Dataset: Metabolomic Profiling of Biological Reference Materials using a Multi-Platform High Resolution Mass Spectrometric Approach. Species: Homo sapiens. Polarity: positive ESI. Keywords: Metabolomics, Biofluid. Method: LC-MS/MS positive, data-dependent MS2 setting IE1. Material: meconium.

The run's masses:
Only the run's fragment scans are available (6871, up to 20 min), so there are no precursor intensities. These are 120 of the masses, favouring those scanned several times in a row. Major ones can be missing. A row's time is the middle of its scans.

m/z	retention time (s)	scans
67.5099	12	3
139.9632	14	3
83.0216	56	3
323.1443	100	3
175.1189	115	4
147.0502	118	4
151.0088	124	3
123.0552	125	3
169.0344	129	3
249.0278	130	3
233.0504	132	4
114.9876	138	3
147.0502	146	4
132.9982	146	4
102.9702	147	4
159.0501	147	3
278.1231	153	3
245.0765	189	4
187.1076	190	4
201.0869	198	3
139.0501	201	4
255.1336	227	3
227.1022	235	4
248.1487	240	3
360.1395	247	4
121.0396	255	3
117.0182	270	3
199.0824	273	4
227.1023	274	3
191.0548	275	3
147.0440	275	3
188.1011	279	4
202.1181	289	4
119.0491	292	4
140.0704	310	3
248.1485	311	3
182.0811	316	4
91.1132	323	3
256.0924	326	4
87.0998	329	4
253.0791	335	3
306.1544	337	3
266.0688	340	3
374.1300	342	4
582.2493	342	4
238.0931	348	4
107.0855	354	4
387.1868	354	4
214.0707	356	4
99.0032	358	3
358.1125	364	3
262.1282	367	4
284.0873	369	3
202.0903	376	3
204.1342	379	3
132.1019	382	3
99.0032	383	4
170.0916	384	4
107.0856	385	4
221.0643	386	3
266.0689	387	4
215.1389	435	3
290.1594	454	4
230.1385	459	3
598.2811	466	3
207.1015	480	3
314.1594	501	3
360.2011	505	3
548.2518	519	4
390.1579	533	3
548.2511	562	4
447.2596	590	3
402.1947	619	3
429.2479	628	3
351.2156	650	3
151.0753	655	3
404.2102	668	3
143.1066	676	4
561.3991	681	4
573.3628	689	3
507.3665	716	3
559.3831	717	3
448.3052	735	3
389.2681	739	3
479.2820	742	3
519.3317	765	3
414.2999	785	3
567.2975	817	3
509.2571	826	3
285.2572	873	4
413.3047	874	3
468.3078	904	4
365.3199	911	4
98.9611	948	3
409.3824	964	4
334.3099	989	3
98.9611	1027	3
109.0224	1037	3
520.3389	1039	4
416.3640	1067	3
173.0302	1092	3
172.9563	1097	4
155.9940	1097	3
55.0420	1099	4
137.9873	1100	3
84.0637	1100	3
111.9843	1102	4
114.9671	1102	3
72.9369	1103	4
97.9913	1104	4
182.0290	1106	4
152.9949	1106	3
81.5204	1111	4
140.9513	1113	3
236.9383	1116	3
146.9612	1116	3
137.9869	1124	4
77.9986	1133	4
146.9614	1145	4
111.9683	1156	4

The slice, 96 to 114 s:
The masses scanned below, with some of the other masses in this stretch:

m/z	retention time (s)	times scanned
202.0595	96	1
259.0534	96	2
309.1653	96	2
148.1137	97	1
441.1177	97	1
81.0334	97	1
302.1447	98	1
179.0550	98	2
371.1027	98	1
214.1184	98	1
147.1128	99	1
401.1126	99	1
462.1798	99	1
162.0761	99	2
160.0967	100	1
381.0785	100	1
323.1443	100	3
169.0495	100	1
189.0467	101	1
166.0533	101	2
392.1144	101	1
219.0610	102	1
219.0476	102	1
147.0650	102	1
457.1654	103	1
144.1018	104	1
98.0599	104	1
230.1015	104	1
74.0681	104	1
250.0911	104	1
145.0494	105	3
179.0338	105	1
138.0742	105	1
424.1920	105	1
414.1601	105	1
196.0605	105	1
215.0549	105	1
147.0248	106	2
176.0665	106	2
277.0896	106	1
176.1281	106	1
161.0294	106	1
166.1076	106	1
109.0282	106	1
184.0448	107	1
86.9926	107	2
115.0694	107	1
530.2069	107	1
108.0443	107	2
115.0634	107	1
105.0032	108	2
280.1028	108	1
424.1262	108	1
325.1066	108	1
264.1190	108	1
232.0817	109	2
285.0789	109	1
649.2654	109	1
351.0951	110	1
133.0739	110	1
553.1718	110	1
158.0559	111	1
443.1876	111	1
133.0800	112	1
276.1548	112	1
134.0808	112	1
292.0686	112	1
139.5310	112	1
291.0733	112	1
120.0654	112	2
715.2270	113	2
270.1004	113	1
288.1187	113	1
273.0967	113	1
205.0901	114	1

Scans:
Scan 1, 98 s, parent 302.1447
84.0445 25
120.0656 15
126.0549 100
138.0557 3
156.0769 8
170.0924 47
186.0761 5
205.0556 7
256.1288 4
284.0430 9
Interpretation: Small ions: 170.0924 C7H12N3O2+, 156.0769 C6H10N3O2+, 120.0656 C4H10NO3+, 84.0445 C4H6NO+. Often a marker: 84.0445 (glutamate or glutamine fragment); isomers are possible. No formula scored well. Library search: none.

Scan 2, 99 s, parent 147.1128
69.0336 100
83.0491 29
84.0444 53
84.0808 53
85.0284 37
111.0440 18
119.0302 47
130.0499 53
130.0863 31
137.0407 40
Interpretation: The ion is C6H15N2O2+.
Peak assignments:
  69.0336 C4H5O+
  83.0491 C5H7O+
  84.0444 C4H6NO+
  84.0808 C5H10N+ loss of CH5NO2
  130.0863 C6H12NO2+ loss of NH3

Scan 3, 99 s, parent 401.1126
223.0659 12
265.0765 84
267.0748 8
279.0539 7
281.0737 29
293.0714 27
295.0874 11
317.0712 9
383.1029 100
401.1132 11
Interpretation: Losses from the precursor: H2O to 383.1029. Ranked ion formulas (unconfirmed): C18H22N2NaO5S+ 0.13. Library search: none.

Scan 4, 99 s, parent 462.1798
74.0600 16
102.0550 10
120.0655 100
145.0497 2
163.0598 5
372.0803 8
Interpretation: Small ions: 120.0655 C4H10NO3+, 102.0550 C4H8NO2+, 74.0600 C3H8NO+. Ranked ion formulas (unconfirmed): C20H32NO9S+ 0.10; C16H32NO14+ 0.08. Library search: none.

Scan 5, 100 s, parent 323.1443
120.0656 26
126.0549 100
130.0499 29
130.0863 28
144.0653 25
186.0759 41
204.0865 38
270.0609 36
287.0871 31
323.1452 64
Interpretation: Ion formula probably C12H23N2O8+.
Chance of each structure:
  3-O-(N-acetyl-glucosaminyl)-threonine, CC(=O)NC1C(OC(C)C(N)C(=O)O)OC(CO)C(O)C1O as [M+H]+ (30%)
  CC(=O)NC1C(OCCOOC=CN)OC(CO)C(O)C1O as [M+H]+ (6%)
  lactosediamine, NC(C=O)C(O)C(OC1OC(CO)C(O)C(O)C1N)C(O)CO as [M+H-H2O]+ (4%)
  not listed (60%)
Peak assignments:
  120.0656 C4H10NO3+
  126.0549 C6H8NO2+
  130.0499 C5H8NO3+
  130.0863 C6H12NO2+
  144.0653 C6H10NO3+
  186.0759 C8H12NO4+
  204.0865 C8H14NO5+
  323.1452 precursor

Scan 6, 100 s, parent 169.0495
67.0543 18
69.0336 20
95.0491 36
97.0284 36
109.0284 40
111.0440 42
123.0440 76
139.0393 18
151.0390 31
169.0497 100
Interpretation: The ion is C8H9O4+.
Peak assignments:
  67.0543 C5H7+
  69.0336 C4H5O+
  95.0491 C6H7O+ loss of C2H2O3
  97.0284 C5H5O2+ loss of C3H4O2
  109.0284 C6H5O2+ loss of C2H4O2
  111.0440 C6H7O2+ loss of C2H2O2
  123.0440 C7H7O2+ loss of CH2O2
  139.0393 C7H7O3+ loss of CH2O
  151.0390 C8H7O3+ loss of H2O
  169.0497 precursor

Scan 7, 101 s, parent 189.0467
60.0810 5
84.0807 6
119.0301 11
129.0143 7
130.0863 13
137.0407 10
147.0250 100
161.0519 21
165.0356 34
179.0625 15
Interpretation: Losses from the precursor: CO to 161.0519. No formula scored well. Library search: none.

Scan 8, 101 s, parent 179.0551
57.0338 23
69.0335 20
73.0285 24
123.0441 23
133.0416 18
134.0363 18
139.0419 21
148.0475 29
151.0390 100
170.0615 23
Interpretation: Small ions: 73.0285 C3H5O2+, 69.0335 C4H5O+, 57.0338 C3H5O+. No formula scored well. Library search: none.

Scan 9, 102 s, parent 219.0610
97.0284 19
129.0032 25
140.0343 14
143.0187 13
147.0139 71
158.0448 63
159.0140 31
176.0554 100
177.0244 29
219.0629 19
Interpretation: The ion is C7H11N2O6+.
Peak assignments:
  97.0284 C5H5O2+
  140.0343 C6H6NO3+ loss of CH5NO3
  158.0448 C6H8NO4+ loss of CH3NO2
  176.0554 C6H10NO5+ loss of HNCO
  219.0629 precursor

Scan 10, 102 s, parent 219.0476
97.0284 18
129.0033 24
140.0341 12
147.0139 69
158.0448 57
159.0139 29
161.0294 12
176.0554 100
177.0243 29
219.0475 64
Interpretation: Small ions: 140.0341 C6H6NO3+. No formula scored well. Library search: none.

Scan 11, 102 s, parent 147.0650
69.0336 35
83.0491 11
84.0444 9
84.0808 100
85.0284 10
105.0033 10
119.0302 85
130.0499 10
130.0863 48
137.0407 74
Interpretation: Losses from the precursor: CH2O2 + H2O to 83.0491. Small ions: 85.0284 C4H5O2+, 84.0808 C5H10N+, 84.0444 C4H6NO+, 83.0491 C5H7O+, 69.0336 C4H5O+. Often a marker: 84.0808 (lysine or pipecolate immonium); isomers are possible. No formula scored well. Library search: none.

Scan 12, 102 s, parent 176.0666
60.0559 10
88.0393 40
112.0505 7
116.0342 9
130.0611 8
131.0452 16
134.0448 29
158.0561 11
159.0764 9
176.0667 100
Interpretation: [M+H]+, C5H9N3O4, N=C(N)NC(CC(=O)O)C(=O)O, Guanidinosuccinate [level 2]. Class: Organic acids and derivatives / Carboxylic acids and derivatives.
Peak assignments:
  88.0393 C3H6NO2+ loss of C2H4N2O2
  112.0505 C4H6N3O+ loss of CH2O2 + H2O
  116.0342 C4H6NO3+ loss of CH4N2O
  130.0611 C4H8N3O2+ loss of CH2O2
  131.0452 C4H7N2O3+ loss of CH3NO
  134.0448 C4H8NO4+ loss of CH2N2
  158.0561 C5H8N3O3+ loss of H2O
  176.0667 precursor

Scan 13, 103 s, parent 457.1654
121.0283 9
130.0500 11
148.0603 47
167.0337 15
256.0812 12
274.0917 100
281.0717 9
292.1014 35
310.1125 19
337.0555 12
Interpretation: Small ions: 148.0603 C5H10NO4+, 130.0500 C5H8NO3+. No formula scored well. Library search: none.

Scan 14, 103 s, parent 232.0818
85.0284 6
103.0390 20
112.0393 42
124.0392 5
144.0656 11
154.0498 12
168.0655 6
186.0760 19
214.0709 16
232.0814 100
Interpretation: The ion is C9H14NO6+.
Peak assignments:
  85.0284 C4H5O2+
  103.0390 C4H7O3+
  112.0393 C5H6NO2+
  124.0392 C6H6NO2+
  144.0656 C6H10NO3+ loss of C3H4O3
  154.0498 C7H8NO3+ loss of C2H6O3
  168.0655 C8H10NO3+ loss of CH2O2 + H2O
  186.0760 C8H12NO4+ loss of CH2O2
  214.0709 C9H12NO5+ loss of H2O
  232.0814 precursor

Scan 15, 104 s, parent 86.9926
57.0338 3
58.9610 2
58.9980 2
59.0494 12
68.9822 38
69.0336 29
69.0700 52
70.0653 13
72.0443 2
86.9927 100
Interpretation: Losses from the precursor: H2O to 68.9822. No formula scored well. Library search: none.

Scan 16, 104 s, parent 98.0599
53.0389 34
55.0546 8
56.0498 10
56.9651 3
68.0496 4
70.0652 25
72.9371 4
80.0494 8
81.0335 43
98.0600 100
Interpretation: The ion is C5H8NO+.
Peak assignments:
  53.0389 C4H5+ loss of CH3NO
  55.0546 C4H7+ loss of HNCO
  56.0498 C3H6N+ loss of C2H2O
  68.0496 C4H6N+ loss of CH2O
  70.0652 C4H8N+ loss of CO
  80.0494 C5H6N+ loss of H2O
  81.0335 C5H5O+ loss of NH3
  98.0600 precursor

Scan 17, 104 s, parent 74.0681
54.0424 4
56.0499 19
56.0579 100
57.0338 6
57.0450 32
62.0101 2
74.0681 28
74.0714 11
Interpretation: The ion is C4H9O+. What was isolated is the M+1 isotope of that ion.

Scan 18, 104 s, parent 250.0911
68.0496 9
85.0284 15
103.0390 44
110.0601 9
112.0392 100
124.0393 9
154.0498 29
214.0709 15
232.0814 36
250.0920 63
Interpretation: Ion C9H16NO7+, likely [M+H]+ of C9H15NO7; structure open.
Peak assignments:
  68.0496 C4H6N+
  85.0284 C4H5O2+
  103.0390 C4H7O3+
  110.0601 C6H8NO+
  112.0392 C5H6NO2+
  124.0393 C6H6NO2+
  154.0498 C7H8NO3+
  214.0709 C9H12NO5+ loss of 2 H2O
  232.0814 C9H14NO6+ loss of H2O
  250.0920 precursor

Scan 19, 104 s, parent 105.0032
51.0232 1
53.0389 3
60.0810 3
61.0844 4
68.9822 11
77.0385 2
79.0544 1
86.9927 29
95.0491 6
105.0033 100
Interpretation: Losses from the precursor: H2O to 86.9927, 2 H2O to 68.9822. No formula scored well. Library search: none.

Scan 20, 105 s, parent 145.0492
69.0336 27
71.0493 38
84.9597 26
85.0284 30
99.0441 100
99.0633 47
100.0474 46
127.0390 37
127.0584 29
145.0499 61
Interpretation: The ion is C6H9O4+.

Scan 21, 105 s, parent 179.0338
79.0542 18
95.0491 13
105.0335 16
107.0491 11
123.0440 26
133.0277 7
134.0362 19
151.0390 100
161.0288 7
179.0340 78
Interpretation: Ion C9H7O4+, likely [M+H]+ of C9H6O4; structure open.
Peak assignments:
  79.0542 C6H7+ loss of C3O4
  95.0491 C6H7O+ loss of C3O3
  105.0335 C7H5O+ loss of C2H2O3
  107.0491 C7H7O+ loss of C2O3
  123.0440 C7H7O2+ loss of C2O2
  133.0277 C8H5O2+ loss of CH2O2
  134.0362 C8H6O2+•
  151.0390 C8H7O3+ loss of CO
  179.0340 precursor

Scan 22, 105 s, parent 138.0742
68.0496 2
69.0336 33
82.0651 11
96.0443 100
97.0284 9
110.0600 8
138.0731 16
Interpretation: Ion formula probably C7H9N2O+. What was isolated is the M+1 isotope of that ion.

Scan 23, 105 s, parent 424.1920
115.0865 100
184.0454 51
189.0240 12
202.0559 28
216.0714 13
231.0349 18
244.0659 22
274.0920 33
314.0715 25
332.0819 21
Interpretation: Ion formula probably C16H30N3O10+.
Peak assignments:
  115.0865 C5H11N2O+
  184.0454 C4H10NO7+
  202.0559 C4H12NO8+
  216.0714 C5H14NO8+
  244.0659 C6H14NO9+
  274.0920 C11H16NO7+

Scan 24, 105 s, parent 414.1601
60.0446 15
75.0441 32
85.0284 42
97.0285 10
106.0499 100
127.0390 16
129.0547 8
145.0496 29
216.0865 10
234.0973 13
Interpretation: Ion C15H28NO12+, likely [M+H]+ of C15H27NO12; structure open.
Peak assignments:
  60.0446 C2H6NO+
  75.0441 C3H7O2+
  85.0284 C4H5O2+
  97.0285 C5H5O2+
  106.0499 C3H8NO3+
  127.0390 C6H7O3+
  129.0547 C6H9O3+
  145.0496 C6H9O4+
  216.0865 C9H14NO5+
  234.0973 C9H16NO6+

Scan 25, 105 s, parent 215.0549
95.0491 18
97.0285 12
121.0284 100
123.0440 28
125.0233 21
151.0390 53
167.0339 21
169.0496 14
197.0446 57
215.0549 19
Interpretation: The ion is C9H11O6+.
Peak assignments:
  95.0491 C6H7O+
  97.0285 C5H5O2+
  121.0284 C7H5O2+ loss of C2H6O4
  123.0440 C7H7O2+ loss of C2H4O4
  125.0233 C6H5O3+ loss of C3H6O3
  151.0390 C8H7O3+ loss of CH2O2 + H2O
  167.0339 C8H7O4+ loss of CH4O2
  169.0496 C8H9O4+ loss of CH2O2
  197.0446 C9H9O5+ loss of H2O
  215.0549 precursor

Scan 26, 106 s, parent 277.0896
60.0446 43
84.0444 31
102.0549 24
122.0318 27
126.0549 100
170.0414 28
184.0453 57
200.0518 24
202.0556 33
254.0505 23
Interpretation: Small ions: 126.0549 C6H8NO2+, 102.0549 C4H8NO2+, 84.0444 C4H6NO+, 60.0446 C2H6NO+. Often a marker: 84.0444 (glutamate or glutamine fragment); isomers are possible. No formula scored well. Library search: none.

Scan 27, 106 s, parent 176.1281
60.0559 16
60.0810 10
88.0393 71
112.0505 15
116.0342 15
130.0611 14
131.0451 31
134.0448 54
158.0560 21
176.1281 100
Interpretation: Ion C8H18NO3+, likely [M+H]+ of C8H17NO3; structure open.

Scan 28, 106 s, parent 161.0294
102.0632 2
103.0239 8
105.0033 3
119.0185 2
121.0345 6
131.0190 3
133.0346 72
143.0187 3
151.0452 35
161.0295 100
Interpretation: Probably not a sample metabolite as such: magnesium adduct ion, MgC4H9O5+.

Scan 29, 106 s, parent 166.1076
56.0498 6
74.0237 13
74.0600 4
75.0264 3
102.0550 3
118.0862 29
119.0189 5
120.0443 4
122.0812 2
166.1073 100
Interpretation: The ion is C6H16NO4+.
Chance of each structure for C6H15NO4 [M+H]+:
  2-hydroxy-N,N-bis(2-hydroxyethyl)ethanamine oxide, [O-][N+](CCO)(CCO)CCO (48%)
  not listed (52%)
Peak assignments:
  56.0498 C3H6N+
  74.0237 C2H4NO2+
  74.0600 C3H8NO+ loss of C3H8O3
  102.0550 C4H8NO2+
  118.0862 C5H12NO2+ loss of CH4O2
  122.0812 C4H12NO3+ loss of C2H4O
  166.1073 precursor

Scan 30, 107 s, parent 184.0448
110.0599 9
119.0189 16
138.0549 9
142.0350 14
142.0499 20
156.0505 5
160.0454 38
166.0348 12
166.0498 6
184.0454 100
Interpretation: Losses from the precursor: H2O to 166.0348, CO to 156.0505, C2H2O to 142.0350. No formula scored well. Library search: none.

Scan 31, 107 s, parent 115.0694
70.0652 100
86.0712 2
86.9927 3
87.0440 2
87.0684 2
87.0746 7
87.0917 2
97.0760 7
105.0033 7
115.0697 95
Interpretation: Ion formula probably C4H8N3O+. What was isolated is the M+1 isotope of that ion.

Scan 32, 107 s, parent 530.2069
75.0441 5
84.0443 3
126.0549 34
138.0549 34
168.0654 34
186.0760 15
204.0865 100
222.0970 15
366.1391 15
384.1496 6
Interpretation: Ion C20H36NO15+, likely [M+H]+ of C20H35NO15; structure open. Likely class: Organooxygen compounds.
Chance of each structure for C20H35NO15 [M+H]+:
  Glycan Le-X Trisaccharide, CC(=O)NC1C(O)OC(CO)C(OC2OC(CO)C(O)C(O)C2O)C1OC1OC(C)C(O)C(O)C1O (10%)
  globo-H, CC(=O)NC1C(O)OC(CO)C(O)C1OC1OC(CO)C(O)C(O)C1OC1OC(C)C(O)C(O)C1O (7%)
  Lewis X Trisaccharide, CC(=O)NC(C=O)C(OC1OC(C)C(O)C(O)C1O)C(OC1OC(CO)C(O)C(O)C1O)C(O)CO (5%)
  Glycan Le-A Trisaccharide, CC(=O)NC1C(O)OC(CO)C(OC2OC(C)C(O)C(O)C2O)C1OC1OC(CO)C(O)C(O)C1O (4%)
  CC(=O)NC(C=O)C(OC1OC(CO)C(O)C(O)C1O)C(OC1OC(C)C(O)C(O)C1O)C(O)CO (3%)
  not listed (71%)
Peak assignments:
  75.0441 C3H7O2+
  126.0549 C6H8NO2+
  138.0549 C7H8NO2+
  168.0654 C8H10NO3+
  186.0760 C8H12NO4+
  204.0865 C8H14NO5+
  222.0970 C8H16NO6+
  366.1391 C14H24NO10+
  384.1496 C14H26NO11+

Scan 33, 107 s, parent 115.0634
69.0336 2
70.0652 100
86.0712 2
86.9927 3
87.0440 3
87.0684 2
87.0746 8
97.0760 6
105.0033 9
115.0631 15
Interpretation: Small ions: 70.0652 C4H8N+. Often a marker: 70.0652 (proline immonium); isomers are possible. No formula scored well. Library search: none.

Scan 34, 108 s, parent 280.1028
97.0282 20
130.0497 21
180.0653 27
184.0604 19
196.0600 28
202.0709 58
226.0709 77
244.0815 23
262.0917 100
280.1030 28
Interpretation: Ion C10H18NO8+, likely [M+H]+ of C10H17NO8; structure open.
Peak assignments:
  97.0282 C5H5O2+
  130.0497 C5H8NO3+
  180.0653 C9H10NO3+
  184.0604 C8H10NO4+
  196.0600 C9H10NO4+
  202.0709 C8H12NO5+ loss of C2H6O3
  226.0709 C10H12NO5+ loss of 3 H2O
  244.0815 C10H14NO6+ loss of 2 H2O
  262.0917 C10H16NO7+ loss of H2O
  280.1030 precursor

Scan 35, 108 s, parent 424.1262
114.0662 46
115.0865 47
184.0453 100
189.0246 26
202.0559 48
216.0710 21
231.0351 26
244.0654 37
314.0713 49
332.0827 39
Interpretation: Small ions: 115.0865 C5H11N2O+, 114.0662 C4H8N3O+. No formula scored well. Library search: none.

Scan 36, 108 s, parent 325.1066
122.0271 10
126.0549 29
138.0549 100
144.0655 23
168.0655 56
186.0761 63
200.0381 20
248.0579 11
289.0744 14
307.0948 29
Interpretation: Ion C11H21N2O7S+, likely [M+H]+ of C11H20N2O7S; structure open.
Chance of each structure for C11H20N2O7S [M+H]+:
  CC(=O)NC1C(NC(CS)C(=O)O)OC(CO)C(O)C1O (13%)
  CC(=O)NC1C(SCC(N)C(=O)O)OC(CO)C(O)C1O (6%)
  CC(=O)NC1C(O)OC(CO)C(O)C1OC(C)C(=O)NS (in silico) (4%)
  not listed (77%)
Peak assignments:
  122.0271 C3H8NO2S+
  126.0549 C6H8NO2+
  138.0549 C7H8NO2+
  144.0655 C6H10NO3+
  168.0655 C8H10NO3+
  186.0761 C8H12NO4+
  200.0381 C8H10NO3S+
  248.0579 C9H14NO5S+ loss of C2H7NO2
  307.0948 C11H19N2O6S+ loss of H2O

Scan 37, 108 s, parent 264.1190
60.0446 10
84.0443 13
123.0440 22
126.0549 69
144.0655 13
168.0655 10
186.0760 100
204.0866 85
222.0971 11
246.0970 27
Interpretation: Ion formula probably C9H18N3O6+.
Peak assignments:
  60.0446 C2H6NO+
  84.0443 C4H6NO+
  123.0440 C7H7O2+
  126.0549 C6H8NO2+
  144.0655 C6H10NO3+
  168.0655 C8H10NO3+
  186.0760 C8H12NO4+ loss of CH6N2O2
  204.0866 C8H14NO5+ loss of CH4N2O
  222.0971 C8H16NO6+ loss of CH2N2

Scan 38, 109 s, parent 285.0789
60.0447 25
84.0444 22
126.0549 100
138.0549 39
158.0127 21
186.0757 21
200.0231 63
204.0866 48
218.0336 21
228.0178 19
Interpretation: Small ions: 84.0444 C4H6NO+, 60.0447 C2H6NO+. Often a marker: 84.0444 (glutamate or glutamine fragment); isomers are possible. No formula scored well. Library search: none.

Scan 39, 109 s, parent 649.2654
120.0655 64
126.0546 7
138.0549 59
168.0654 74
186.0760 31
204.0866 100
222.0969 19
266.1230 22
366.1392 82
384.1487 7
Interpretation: Small ions: 168.0654 C8H10NO3+, 138.0549 C7H8NO2+, 126.0546 C6H8NO2+, 120.0655 C4H10NO3+. No formula scored well. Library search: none.

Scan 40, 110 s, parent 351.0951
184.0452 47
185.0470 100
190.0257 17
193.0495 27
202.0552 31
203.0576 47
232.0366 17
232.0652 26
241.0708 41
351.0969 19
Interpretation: Ranked ion formulas (unconfirmed): C12H20N2O8P+ 0.60. Top candidate: [M+H]+ of C12H19N2O8P. Assuming C12H20N2O8P+: peaks explained: 232.0366 C8H11NO5P+, 203.0576 C7H12N2O3P+, 193.0495 C10H9O4+, 190.0257 C6H9NO4P+. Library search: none.

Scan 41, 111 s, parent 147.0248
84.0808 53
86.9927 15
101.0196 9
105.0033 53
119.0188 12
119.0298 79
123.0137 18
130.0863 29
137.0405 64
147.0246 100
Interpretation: Losses from the precursor: CO to 119.0298, CH2O2 to 101.0196. No formula scored well. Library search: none.

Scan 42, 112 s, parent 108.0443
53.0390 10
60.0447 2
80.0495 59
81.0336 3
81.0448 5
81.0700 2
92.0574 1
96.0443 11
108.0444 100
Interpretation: The ion is C6H6NO+.
Peak assignments:
  53.0390 C4H5+ loss of C2HNO
  80.0495 C5H6N+ loss of CO
  81.0336 C5H5O+ loss of HCN
  108.0444 precursor

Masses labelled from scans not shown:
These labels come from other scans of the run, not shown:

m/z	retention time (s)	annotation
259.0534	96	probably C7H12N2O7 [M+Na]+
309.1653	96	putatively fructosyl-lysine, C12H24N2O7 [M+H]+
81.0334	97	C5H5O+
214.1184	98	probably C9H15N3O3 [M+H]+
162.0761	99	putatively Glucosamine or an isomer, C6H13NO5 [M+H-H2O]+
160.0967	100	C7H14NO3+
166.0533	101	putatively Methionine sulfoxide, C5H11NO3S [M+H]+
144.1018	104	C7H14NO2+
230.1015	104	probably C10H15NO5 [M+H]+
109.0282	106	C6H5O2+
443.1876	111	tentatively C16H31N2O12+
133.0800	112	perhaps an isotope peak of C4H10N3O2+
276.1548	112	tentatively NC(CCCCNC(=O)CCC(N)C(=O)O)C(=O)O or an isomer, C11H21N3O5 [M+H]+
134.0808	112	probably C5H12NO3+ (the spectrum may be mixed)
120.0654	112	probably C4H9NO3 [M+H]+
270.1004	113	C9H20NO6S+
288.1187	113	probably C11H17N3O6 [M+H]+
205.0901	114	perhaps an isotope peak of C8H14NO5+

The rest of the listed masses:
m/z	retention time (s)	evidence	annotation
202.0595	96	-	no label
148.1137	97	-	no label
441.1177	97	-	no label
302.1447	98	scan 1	no label
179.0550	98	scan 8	no label
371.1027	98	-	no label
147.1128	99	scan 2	C6H15N2O2+
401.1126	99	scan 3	no label
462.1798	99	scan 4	no label
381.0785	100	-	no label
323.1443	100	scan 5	tentatively C12H23N2O8+
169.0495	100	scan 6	C8H9O4+
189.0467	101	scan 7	no label
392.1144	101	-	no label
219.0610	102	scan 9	C7H11N2O6+
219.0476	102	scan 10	no label
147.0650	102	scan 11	no label
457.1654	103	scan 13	no label
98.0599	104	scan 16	C5H8NO+
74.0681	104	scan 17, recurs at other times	perhaps an isotope peak of C4H9O+ (perhaps background, or a peak's tail)
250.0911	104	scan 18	probably C9H15NO7 [M+H]+
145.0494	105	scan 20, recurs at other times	probably C6H9O4+ (perhaps background, or a peak's tail)
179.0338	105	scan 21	probably C9H6O4 [M+H]+
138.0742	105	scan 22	perhaps an isotope peak of C7H9N2O+
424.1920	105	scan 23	tentatively C16H30N3O10+
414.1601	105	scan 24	probably C15H27NO12 [M+H]+
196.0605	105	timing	probably [M+NH4]+ of the molecule that gives 179.0338 (C9H6O4)
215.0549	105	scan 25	C9H11O6+
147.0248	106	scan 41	no label
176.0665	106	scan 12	putatively Guanidinosuccinate, C5H9N3O4 [M+H]+
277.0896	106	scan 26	no label
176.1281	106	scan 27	probably C8H17NO3 [M+H]+
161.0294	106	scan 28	probably a magnesium adduct ion
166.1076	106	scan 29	C6H16NO4+
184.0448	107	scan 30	no label
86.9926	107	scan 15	no label
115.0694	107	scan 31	perhaps an isotope peak of C4H8N3O+
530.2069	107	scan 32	probably C20H35NO15 [M+H]+
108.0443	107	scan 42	C6H6NO+
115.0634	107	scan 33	no label
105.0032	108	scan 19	no label
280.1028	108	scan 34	probably C10H17NO8 [M+H]+
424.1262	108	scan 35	no label
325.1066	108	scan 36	probably C11H20N2O7S [M+H]+
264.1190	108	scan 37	tentatively C9H18N3O6+
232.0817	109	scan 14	C9H14NO6+
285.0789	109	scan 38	no label
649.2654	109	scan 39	no label
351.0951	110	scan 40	no label
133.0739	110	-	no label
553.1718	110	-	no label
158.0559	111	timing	probably [M+H-H2O]+ of the molecule that gives 176.0665 (putatively Guanidinosuccinate)
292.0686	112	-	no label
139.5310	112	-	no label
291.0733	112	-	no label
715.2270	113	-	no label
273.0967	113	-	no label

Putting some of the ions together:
- At 105 s, 2 masses probably come from one molecule, C9H6O4: 179.0338 [M+H]+ and 196.0605 [M+NH4]+.
- At 106 s, 2 masses probably come from one molecule, putatively Guanidinosuccinate (C5H9N3O4): 176.0665 [M+H]+ and 158.0559 [M+H-H2O]+.